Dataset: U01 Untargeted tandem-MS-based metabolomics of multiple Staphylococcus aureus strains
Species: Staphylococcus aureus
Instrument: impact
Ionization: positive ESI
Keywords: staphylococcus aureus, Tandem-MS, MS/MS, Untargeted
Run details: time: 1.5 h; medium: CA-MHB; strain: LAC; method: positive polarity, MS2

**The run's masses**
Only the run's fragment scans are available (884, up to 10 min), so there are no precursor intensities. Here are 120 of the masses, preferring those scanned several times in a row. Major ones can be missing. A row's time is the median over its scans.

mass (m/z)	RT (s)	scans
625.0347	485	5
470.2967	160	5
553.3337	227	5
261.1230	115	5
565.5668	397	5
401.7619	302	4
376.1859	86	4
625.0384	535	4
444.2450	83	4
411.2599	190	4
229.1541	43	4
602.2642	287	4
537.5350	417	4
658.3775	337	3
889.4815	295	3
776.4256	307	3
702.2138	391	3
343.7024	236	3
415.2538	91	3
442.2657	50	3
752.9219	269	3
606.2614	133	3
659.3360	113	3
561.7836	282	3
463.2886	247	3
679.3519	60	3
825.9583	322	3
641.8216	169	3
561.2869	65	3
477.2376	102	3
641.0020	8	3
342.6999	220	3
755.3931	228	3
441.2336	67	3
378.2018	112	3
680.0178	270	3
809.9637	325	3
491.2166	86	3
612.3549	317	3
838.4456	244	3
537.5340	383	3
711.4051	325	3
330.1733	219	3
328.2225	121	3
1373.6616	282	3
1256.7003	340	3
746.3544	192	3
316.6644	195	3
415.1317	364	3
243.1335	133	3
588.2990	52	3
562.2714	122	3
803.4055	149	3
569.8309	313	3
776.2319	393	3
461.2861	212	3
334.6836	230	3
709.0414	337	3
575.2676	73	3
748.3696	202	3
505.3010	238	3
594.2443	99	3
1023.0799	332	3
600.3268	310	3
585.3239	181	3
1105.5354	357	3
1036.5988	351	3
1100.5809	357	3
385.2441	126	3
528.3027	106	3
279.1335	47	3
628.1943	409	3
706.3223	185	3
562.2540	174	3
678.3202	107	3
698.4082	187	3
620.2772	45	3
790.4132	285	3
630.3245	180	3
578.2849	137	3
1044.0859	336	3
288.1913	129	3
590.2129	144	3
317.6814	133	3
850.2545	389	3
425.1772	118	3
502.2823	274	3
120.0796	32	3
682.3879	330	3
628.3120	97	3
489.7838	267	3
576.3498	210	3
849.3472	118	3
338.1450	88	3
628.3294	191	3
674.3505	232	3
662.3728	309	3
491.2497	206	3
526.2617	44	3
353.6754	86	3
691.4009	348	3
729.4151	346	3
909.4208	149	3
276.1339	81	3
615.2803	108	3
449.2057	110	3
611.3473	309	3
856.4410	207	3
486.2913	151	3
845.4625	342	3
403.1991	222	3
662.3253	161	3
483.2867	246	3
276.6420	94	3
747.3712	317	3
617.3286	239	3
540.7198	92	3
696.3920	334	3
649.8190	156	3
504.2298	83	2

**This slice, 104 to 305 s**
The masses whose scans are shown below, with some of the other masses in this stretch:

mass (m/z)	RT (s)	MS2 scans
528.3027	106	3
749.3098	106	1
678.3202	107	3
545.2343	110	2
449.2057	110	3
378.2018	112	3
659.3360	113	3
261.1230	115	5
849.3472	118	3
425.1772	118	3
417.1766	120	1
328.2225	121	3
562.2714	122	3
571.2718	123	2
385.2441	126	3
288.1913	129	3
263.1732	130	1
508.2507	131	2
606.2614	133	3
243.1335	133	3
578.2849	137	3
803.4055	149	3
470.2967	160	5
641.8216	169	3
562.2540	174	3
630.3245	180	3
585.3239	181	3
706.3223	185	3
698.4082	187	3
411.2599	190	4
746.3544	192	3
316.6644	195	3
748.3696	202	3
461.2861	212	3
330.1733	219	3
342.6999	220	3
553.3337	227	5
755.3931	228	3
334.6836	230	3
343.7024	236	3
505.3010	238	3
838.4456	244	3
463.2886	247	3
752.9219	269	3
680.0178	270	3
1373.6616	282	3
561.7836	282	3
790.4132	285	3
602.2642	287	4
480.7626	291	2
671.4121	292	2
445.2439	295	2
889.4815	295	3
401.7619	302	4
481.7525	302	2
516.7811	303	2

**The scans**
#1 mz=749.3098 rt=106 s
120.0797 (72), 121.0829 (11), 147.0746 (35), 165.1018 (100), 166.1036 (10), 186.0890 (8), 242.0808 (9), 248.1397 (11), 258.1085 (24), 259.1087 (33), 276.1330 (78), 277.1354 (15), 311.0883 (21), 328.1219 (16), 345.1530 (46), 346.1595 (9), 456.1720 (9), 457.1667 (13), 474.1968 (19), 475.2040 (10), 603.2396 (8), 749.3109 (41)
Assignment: Tentative composition C32H45N8O13+. Estimated probability 0.59.
Ranked candidates for C32H44N8O13 [M+H]+:
  C=C(NC(=O)C(CCC(N)=O)NC(=O)C(N)Cc1ccccc1)C(=O)NC(CCC(=O)O)C(=O)NC(CCC(=O)O)C(=O)NC(CCC(N)=O)C(=O)O (in silico) (12%)
  none of these (88%)
Peak formulas, by exact mass:
  120.0797 C8H10N+
  147.0746 C5H11N2O3+
  165.1018 C9H13N2O+
  276.1330 C14H18N3O3+
  749.3109 C32H45N8O13+ (precursor)

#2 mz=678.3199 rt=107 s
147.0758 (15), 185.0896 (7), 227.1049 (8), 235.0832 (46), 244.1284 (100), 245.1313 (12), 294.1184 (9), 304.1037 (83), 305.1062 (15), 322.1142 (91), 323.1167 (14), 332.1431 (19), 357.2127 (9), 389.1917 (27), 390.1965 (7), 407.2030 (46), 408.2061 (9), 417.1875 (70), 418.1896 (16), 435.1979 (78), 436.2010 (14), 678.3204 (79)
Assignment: Tentative composition C29H44N9O10+. Estimated probability 0.61.
Peak formulas, by exact mass:
  147.0758 C5H11N2O3+
  227.1049 C15H15O2+
  678.3204 C29H44N9O10+ (precursor)

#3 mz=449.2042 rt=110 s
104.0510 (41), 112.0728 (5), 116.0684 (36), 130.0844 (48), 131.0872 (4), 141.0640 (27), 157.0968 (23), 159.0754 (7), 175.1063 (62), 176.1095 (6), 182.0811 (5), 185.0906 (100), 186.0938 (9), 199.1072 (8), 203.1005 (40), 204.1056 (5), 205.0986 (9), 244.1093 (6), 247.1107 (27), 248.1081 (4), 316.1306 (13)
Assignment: Tentatively CSCCC(NC(=O)C(NC(=O)C(N)C(C)O)C(C)O)C(=O)N1CCCC1C(=O)O or a related isomer (C18H32N4O7S, [M+H]+). Estimated probability 0.60.
Peak formulas, by exact mass:
  104.0510 C4H10NS+
  130.0844 C6H12NO2+
  141.0640 C6H9N2O2+
  157.0968 C7H13N2O2+
  159.0754 C6H11N2O3+
  175.1063 C7H15N2O3+
  182.0811 C9H12NO3+
  185.0906 C8H13N2O3+
  199.1072 C9H15N2O3+
  203.1005 C8H15N2O4+
  247.1107 C10H19N2O3S+
  316.1306 C13H22N3O4S+

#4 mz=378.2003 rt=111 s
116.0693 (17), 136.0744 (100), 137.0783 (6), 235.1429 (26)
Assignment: [M+H]+ of C19H27N3O5; probably Tyr-Val-Pro, CC(C)C(NC(=O)C(N)Cc1ccc(O)cc1)C(=O)N1CCCC1C(=O)O or a near isomer. Estimated probability 0.79. Class: Carboxylic acids and derivatives.
Peak formulas, by exact mass:
  116.0693 C5H10NO2+
  136.0744 C8H10NO+
  235.1429 C13H19N2O2+

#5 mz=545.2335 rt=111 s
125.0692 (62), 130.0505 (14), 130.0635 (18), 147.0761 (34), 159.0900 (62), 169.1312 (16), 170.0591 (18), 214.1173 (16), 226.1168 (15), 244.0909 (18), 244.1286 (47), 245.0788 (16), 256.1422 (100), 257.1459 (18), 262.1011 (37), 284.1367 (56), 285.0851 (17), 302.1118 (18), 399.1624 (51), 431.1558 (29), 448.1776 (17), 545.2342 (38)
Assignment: Likely formula C25H32N6O8 ([M+H]+, ion C25H33N6O8+). A better scan would help confirm this. Estimated probability 0.92.
Ranked candidates for C25H32N6O8 [M+H]+:
  NC(=O)CCC(NC(=O)C(CC(=O)O)NC(=O)C(Cc1c[nH]c2ccccc12)NC(=O)C1CCCN1)C(=O)O (in silico) (18%)
  none of these (82%)
Peak formulas, by exact mass:
  125.0692 C6H9N2O+
  130.0635 C9H8N+
  147.0761 C5H11N2O3+
  159.0900 C10H11N2+
  170.0591 C11H8NO+
  214.1173 C9H16N3O3+
  226.1168 C10H16N3O3+
  244.0909 C9H14N3O5+
  244.1286 C10H18N3O4+
  256.1422 C15H18N3O+
  262.1011 C9H16N3O6+
  284.1367 C16H18N3O2+
  302.1118 C15H16N3O4+
  448.1776 C20H26N5O7+ loss of C5H7NO
  545.2342 C25H33N6O8+ (precursor)

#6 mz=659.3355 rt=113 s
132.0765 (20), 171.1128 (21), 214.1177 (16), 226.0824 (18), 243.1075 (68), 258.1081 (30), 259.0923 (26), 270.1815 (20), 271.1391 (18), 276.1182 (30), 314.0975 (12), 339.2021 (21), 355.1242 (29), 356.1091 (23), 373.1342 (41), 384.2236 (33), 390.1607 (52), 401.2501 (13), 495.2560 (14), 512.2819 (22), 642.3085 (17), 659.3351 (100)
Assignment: Likely formula C27H46N8O11 ([M+H]+, ion C27H47N8O11+). Estimated probability 0.89.
Ranked candidates for C27H46N8O11 [M+H]+:
  CCC(C)C(N)C(=O)NCC(=O)NC(C(=O)NC(CC(N)=O)C(=O)NC(CCC(N)=O)C(=O)NC(CCC(=O)O)C(=O)O)C(C)C (in silico) (16%)
  none of these (84%)
Peak formulas, by exact mass:
  132.0765 C4H10N3O2+
  171.1128 C8H15N2O2+
  214.1177 C9H16N3O3+
  373.1342 C14H21N4O8+
  642.3085 C27H44N7O11+ loss of NH3
  659.3351 C27H47N8O11+ (precursor)

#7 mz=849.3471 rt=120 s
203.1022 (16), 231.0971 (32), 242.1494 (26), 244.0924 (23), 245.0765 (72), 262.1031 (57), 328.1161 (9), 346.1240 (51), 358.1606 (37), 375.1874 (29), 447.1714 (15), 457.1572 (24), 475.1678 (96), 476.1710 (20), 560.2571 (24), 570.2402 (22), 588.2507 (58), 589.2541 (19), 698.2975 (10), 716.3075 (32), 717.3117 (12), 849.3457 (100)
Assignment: Tentative composition C33H53N8O18+. Estimated probability 0.67.
Peak formulas, by exact mass:
  242.1494 C11H20N3O3+
  849.3457 C33H53N8O18+ (precursor)

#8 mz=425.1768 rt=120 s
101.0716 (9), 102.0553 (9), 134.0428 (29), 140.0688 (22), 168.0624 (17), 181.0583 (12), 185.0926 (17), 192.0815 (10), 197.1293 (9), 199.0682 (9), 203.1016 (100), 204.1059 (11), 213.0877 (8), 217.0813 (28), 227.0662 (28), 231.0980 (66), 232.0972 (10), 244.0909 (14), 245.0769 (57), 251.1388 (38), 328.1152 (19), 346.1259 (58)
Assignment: Low-mass fragments fit 102.0553 C4H8NO2+, 101.0716 C4H9N2O+.

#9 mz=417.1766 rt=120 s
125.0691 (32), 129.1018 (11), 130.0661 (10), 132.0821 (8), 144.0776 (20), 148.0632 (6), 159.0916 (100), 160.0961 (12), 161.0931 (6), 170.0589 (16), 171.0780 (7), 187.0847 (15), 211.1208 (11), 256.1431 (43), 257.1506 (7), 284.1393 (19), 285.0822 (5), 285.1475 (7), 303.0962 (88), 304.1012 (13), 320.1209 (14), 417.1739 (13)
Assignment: [M+H]+ of C20H24N4O6; probably O=C(O)CC(NC(=O)C(Cc1c[nH]c2ccccc12)NC(=O)C1CCCN1)C(=O)O or a near isomer. Estimated probability 0.74.
Peak formulas, by exact mass:
  125.0691 C6H9N2O+
  129.1018 C6H13N2O+
  159.0916 C10H11N2+
  170.0589 C11H8NO+
  187.0847 C11H11N2O+
  211.1208 C14H15N2+
  256.1431 C15H18N3O+
  285.0822 C10H13N4O6+
  285.1475 C18H21O3+
  303.0962 C15H15N2O5+
  320.1209 C15H18N3O5+ loss of C5H7NO
  417.1739 C20H25N4O6+ (precursor)

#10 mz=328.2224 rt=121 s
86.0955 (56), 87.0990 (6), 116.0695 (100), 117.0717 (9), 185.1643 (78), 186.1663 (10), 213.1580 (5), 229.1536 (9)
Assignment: Likely formula C16H29N3O4 ([M+H]+, ion C16H30N3O4+). Estimated probability 0.98. Class: Carboxylic acids and derivatives.
Ranked candidates for C16H29N3O4 [M+H]+:
  Ile-Val-Pro, CCC(C)C(N)C(=O)NC(C(=O)N1CCCC1C(=O)O)C(C)C (10%)
  Val-Ile-Pro, CCC(C)C(NC(=O)C(N)C(C)C)C(=O)N1CCCC1C(=O)O (8%)
  Leu-Val-Pro, CC(C)CC(N)C(=O)NC(C(=O)N1CCCC1C(=O)O)C(C)C (6%)
  Val-Leu-Pro, CC(C)CC(NC(=O)C(N)C(C)C)C(=O)N1CCCC1C(=O)O (4%)
  none of these (72%)
Peak formulas, by exact mass:
  86.0955 C5H12N+
  116.0695 C5H10NO2+
  185.1643 C10H21N2O+
  213.1580 C11H21N2O2+
  229.1536 C11H21N2O3+ loss of C5H9NO

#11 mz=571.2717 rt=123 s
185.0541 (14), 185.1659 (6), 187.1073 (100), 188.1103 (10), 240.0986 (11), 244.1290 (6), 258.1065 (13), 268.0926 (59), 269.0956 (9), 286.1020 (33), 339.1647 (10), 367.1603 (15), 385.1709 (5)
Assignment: Likely formula C24H38N6O10 ([M+H]+, ion C24H39N6O10+). Estimated probability 0.81.
Peak formulas, by exact mass:
  185.0541 C7H9N2O4+
  187.1073 C8H15N2O3+
  258.1065 C10H16N3O5+
  286.1020 C11H16N3O6+

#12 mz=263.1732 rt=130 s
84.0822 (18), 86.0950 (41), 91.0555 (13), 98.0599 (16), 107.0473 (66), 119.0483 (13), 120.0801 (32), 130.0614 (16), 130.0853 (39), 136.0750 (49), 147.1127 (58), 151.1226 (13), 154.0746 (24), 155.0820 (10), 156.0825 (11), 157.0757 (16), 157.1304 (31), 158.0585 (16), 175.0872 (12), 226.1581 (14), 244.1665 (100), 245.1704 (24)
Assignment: Low-mass fragments fit 151.1226 C9H15N2+, 120.0801 C8H10N+, 86.0950 C5H12N+.

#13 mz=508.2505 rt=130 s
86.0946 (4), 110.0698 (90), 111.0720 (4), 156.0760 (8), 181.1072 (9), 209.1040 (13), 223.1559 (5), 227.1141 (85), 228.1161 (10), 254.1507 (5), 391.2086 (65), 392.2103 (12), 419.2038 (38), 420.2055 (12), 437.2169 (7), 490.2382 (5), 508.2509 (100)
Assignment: Likely formula C22H33N7O7 ([M+H]+, ion C22H34N7O7+). Estimated probability 0.88. Class: Polypeptides.
Ranked candidates for C22H33N7O7 [M+H]+:
  CC(C)CC(NC(=O)CNC(=O)C1CCC(=O)N1)C(=O)NC(Cc1cnc[nH]1)C(=O)NC(C)C(=O)O (in silico) (12%)
  CCC(C)C(NC(=O)CNC(=O)C1CCC(=O)N1)C(=O)NC(Cc1cnc[nH]1)C(=O)NC(C)C(=O)O (in silico) (7%)
  none of these (81%)
Peak formulas, by exact mass:
  86.0946 C5H12N+
  110.0698 C5H8N3+
  156.0760 C6H10N3O2+
  490.2382 C22H32N7O6+ loss of H2O
  508.2509 C22H34N7O7+ (precursor)

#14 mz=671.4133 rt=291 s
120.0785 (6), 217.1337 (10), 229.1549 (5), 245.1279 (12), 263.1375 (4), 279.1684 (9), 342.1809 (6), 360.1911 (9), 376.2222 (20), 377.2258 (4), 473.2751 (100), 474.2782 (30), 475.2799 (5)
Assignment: Tentatively CC(C)CC(NC(=O)C(Cc1ccccc1)NC(=O)C1CCCN1C(=O)C1CCCN1C(=O)C(NC(=O)C(N)C(C)C)C(C)C)C(=O)O or a related isomer (C35H54N6O7, [M+H]+). Estimated probability 0.58. Class: Polypeptides.
Peak formulas, by exact mass:
  217.1337 C13H17N2O+
  229.1549 C11H21N2O3+
  245.1279 C14H17N2O2+
  263.1375 C14H19N2O3+
  279.1684 C15H23N2O3+
  473.2751 C25H37N4O5+

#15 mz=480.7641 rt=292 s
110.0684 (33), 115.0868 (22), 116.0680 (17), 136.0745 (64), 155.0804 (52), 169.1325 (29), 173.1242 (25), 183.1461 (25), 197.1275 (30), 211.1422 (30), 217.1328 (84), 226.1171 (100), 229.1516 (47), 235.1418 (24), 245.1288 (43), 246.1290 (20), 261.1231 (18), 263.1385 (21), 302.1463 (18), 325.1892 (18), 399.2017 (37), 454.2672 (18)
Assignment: Low-mass fragments fit 115.0868 C5H11N2O+.

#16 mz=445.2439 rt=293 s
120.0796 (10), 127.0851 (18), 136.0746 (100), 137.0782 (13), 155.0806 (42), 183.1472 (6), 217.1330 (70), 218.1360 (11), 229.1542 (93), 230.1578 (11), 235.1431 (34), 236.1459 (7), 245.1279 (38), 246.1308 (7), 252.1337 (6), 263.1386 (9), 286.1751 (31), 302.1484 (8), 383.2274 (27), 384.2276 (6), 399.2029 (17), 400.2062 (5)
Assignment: Tentative formulas, best first: C23H33N4O5+, score 0.11.

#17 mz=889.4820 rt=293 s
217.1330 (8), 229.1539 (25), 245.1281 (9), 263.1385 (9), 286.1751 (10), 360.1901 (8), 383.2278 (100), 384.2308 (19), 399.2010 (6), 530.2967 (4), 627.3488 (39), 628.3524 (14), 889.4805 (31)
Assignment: Tentatively CCC(C)C(NC(=O)C1CCCN1C(=O)CNC(=O)C1CCCN1C(=O)C(Cc1ccccc1)NC(=O)C1CCCN1C(=O)C(Cc1ccc(O)cc1)NC(=O)C(N)C(C)C)C(=O)O or a related isomer (C46H64N8O10, [M+H]+). Estimated probability 0.51. Class: Carboxylic acids and derivatives.
Ranked candidates for C46H64N8O10 [M+H]+:
  CCC(C)C(NC(=O)C1CCCN1C(=O)CNC(=O)C1CCCN1C(=O)C(Cc1ccccc1)NC(=O)C1CCCN1C(=O)C(Cc1ccc(O)cc1)NC(=O)C(N)C(C)C)C(=O)O (38%)
  none of these (62%)
Peak formulas, by exact mass:
  217.1330 C13H17N2O+
  229.1539 C11H21N2O3+
  263.1385 C14H19N2O3+
  889.4805 C46H65N8O10+ (precursor)

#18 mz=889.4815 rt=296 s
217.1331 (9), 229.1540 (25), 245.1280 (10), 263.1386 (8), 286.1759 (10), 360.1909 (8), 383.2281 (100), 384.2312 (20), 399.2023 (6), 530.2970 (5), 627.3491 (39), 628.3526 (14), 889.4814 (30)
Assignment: Tentatively CCC(C)C(NC(=O)C1CCCN1C(=O)CNC(=O)C1CCCN1C(=O)C(Cc1ccccc1)NC(=O)C1CCCN1C(=O)C(Cc1ccc(O)cc1)NC(=O)C(N)C(C)C)C(=O)O or a related isomer (C46H64N8O10, [M+H]+). Estimated probability 0.51. Class: Carboxylic acids and derivatives.
Ranked candidates for C46H64N8O10 [M+H]+:
  CCC(C)C(NC(=O)C1CCCN1C(=O)CNC(=O)C1CCCN1C(=O)C(Cc1ccccc1)NC(=O)C1CCCN1C(=O)C(Cc1ccc(O)cc1)NC(=O)C(N)C(C)C)C(=O)O (38%)
  none of these (62%)
Peak formulas, by exact mass:
  217.1331 C13H17N2O+
  229.1540 C11H21N2O3+
  263.1386 C14H19N2O3+
  889.4814 C46H65N8O10+ (precursor)

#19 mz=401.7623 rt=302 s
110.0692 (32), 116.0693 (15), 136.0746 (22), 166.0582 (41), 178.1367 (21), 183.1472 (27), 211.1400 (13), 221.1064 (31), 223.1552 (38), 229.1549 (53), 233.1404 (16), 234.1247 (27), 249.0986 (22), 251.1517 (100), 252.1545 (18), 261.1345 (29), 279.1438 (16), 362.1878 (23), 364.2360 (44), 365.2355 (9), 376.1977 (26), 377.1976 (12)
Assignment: Low-mass fragments fit 116.0693 C5H10NO2+.

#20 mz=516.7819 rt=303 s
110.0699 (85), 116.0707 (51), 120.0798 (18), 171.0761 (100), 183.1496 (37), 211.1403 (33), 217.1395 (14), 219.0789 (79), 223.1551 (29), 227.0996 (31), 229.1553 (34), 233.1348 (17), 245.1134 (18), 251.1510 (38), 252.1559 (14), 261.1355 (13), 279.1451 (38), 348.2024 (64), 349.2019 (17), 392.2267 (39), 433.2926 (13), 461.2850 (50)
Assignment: Low-mass fragments fit 120.0798 C8H10N+, 116.0707 C5H10NO2+.

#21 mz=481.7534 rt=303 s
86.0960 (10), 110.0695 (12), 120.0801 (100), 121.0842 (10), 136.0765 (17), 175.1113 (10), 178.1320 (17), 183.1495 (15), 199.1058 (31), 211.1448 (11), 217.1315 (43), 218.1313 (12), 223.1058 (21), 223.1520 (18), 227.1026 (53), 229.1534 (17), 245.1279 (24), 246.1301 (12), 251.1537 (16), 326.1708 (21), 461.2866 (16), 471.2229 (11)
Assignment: Low-mass fragments fit 120.0801 C8H10N+, 86.0960 C5H12N+.

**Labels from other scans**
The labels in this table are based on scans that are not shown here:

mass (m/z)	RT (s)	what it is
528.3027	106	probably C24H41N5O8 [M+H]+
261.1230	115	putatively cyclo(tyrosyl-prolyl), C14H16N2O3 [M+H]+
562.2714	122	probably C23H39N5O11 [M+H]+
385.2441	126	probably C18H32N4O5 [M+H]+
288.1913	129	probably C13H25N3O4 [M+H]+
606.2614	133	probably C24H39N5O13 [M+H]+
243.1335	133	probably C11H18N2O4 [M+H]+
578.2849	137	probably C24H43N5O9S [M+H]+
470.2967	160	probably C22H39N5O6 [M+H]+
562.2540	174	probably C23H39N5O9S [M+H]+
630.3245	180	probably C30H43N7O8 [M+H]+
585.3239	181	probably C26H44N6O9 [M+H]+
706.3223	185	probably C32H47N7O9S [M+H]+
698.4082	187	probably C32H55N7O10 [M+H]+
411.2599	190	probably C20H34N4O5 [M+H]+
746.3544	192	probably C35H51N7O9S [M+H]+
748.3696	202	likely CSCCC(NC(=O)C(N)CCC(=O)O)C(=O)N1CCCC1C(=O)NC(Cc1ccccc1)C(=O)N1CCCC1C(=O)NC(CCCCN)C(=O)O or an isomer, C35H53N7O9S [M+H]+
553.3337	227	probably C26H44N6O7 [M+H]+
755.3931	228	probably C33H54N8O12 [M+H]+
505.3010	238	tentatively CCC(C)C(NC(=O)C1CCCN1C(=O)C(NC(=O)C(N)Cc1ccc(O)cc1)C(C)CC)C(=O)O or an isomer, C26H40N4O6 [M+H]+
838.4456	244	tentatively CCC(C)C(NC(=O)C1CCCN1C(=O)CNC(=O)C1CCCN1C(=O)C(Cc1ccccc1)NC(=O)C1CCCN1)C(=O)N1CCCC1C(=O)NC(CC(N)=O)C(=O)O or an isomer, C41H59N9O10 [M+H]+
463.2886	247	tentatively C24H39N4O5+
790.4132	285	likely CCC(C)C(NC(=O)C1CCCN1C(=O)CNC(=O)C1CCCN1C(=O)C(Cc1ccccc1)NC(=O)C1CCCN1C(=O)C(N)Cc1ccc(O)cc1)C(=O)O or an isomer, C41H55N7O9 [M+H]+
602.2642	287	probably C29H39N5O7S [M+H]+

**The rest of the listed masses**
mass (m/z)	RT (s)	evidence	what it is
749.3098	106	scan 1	tentatively C32H45N8O13+
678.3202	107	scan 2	tentatively C29H44N9O10+
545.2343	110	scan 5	probably C25H32N6O8 [M+H]+
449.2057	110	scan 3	tentatively CSCCC(NC(=O)C(NC(=O)C(N)C(C)O)C(C)O)C(=O)N1CCCC1C(=O)O or an isomer, C18H32N4O7S [M+H]+
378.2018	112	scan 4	likely Tyr-Val-Pro or an isomer, C19H27N3O5 [M+H]+
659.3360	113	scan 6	probably C27H46N8O11 [M+H]+
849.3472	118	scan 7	tentatively C33H53N8O18+
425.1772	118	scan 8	not assigned
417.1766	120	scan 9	likely O=C(O)CC(NC(=O)C(Cc1c[nH]c2ccccc12)NC(=O)C1CCCN1)C(=O)O or an isomer, C20H24N4O6 [M+H]+
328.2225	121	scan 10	probably C16H29N3O4 [M+H]+
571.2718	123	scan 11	probably C24H38N6O10 [M+H]+
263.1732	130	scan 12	not assigned
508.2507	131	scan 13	probably C22H33N7O7 [M+H]+
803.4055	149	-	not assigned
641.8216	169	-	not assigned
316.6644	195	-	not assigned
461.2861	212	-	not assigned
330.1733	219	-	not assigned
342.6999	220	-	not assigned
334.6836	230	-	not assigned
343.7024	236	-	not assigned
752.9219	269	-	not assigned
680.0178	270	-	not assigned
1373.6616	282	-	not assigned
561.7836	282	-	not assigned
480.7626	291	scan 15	not assigned
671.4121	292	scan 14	tentatively CC(C)CC(NC(=O)C(Cc1ccccc1)NC(=O)C1CCCN1C(=O)C1CCCN1C(=O)C(NC(=O)C(N)C(C)C)C(C)C)C(=O)O or an isomer, C35H54N6O7 [M+H]+
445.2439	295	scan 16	not assigned
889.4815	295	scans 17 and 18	tentatively CCC(C)C(NC(=O)C1CCCN1C(=O)CNC(=O)C1CCCN1C(=O)C(Cc1ccccc1)NC(=O)C1CCCN1C(=O)C(Cc1ccc(O)cc1)NC(=O)C(N)C(C)C)C(=O)O or an isomer, C46H64N8O10 [M+H]+
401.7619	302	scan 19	not assigned
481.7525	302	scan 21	not assigned
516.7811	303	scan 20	not assigned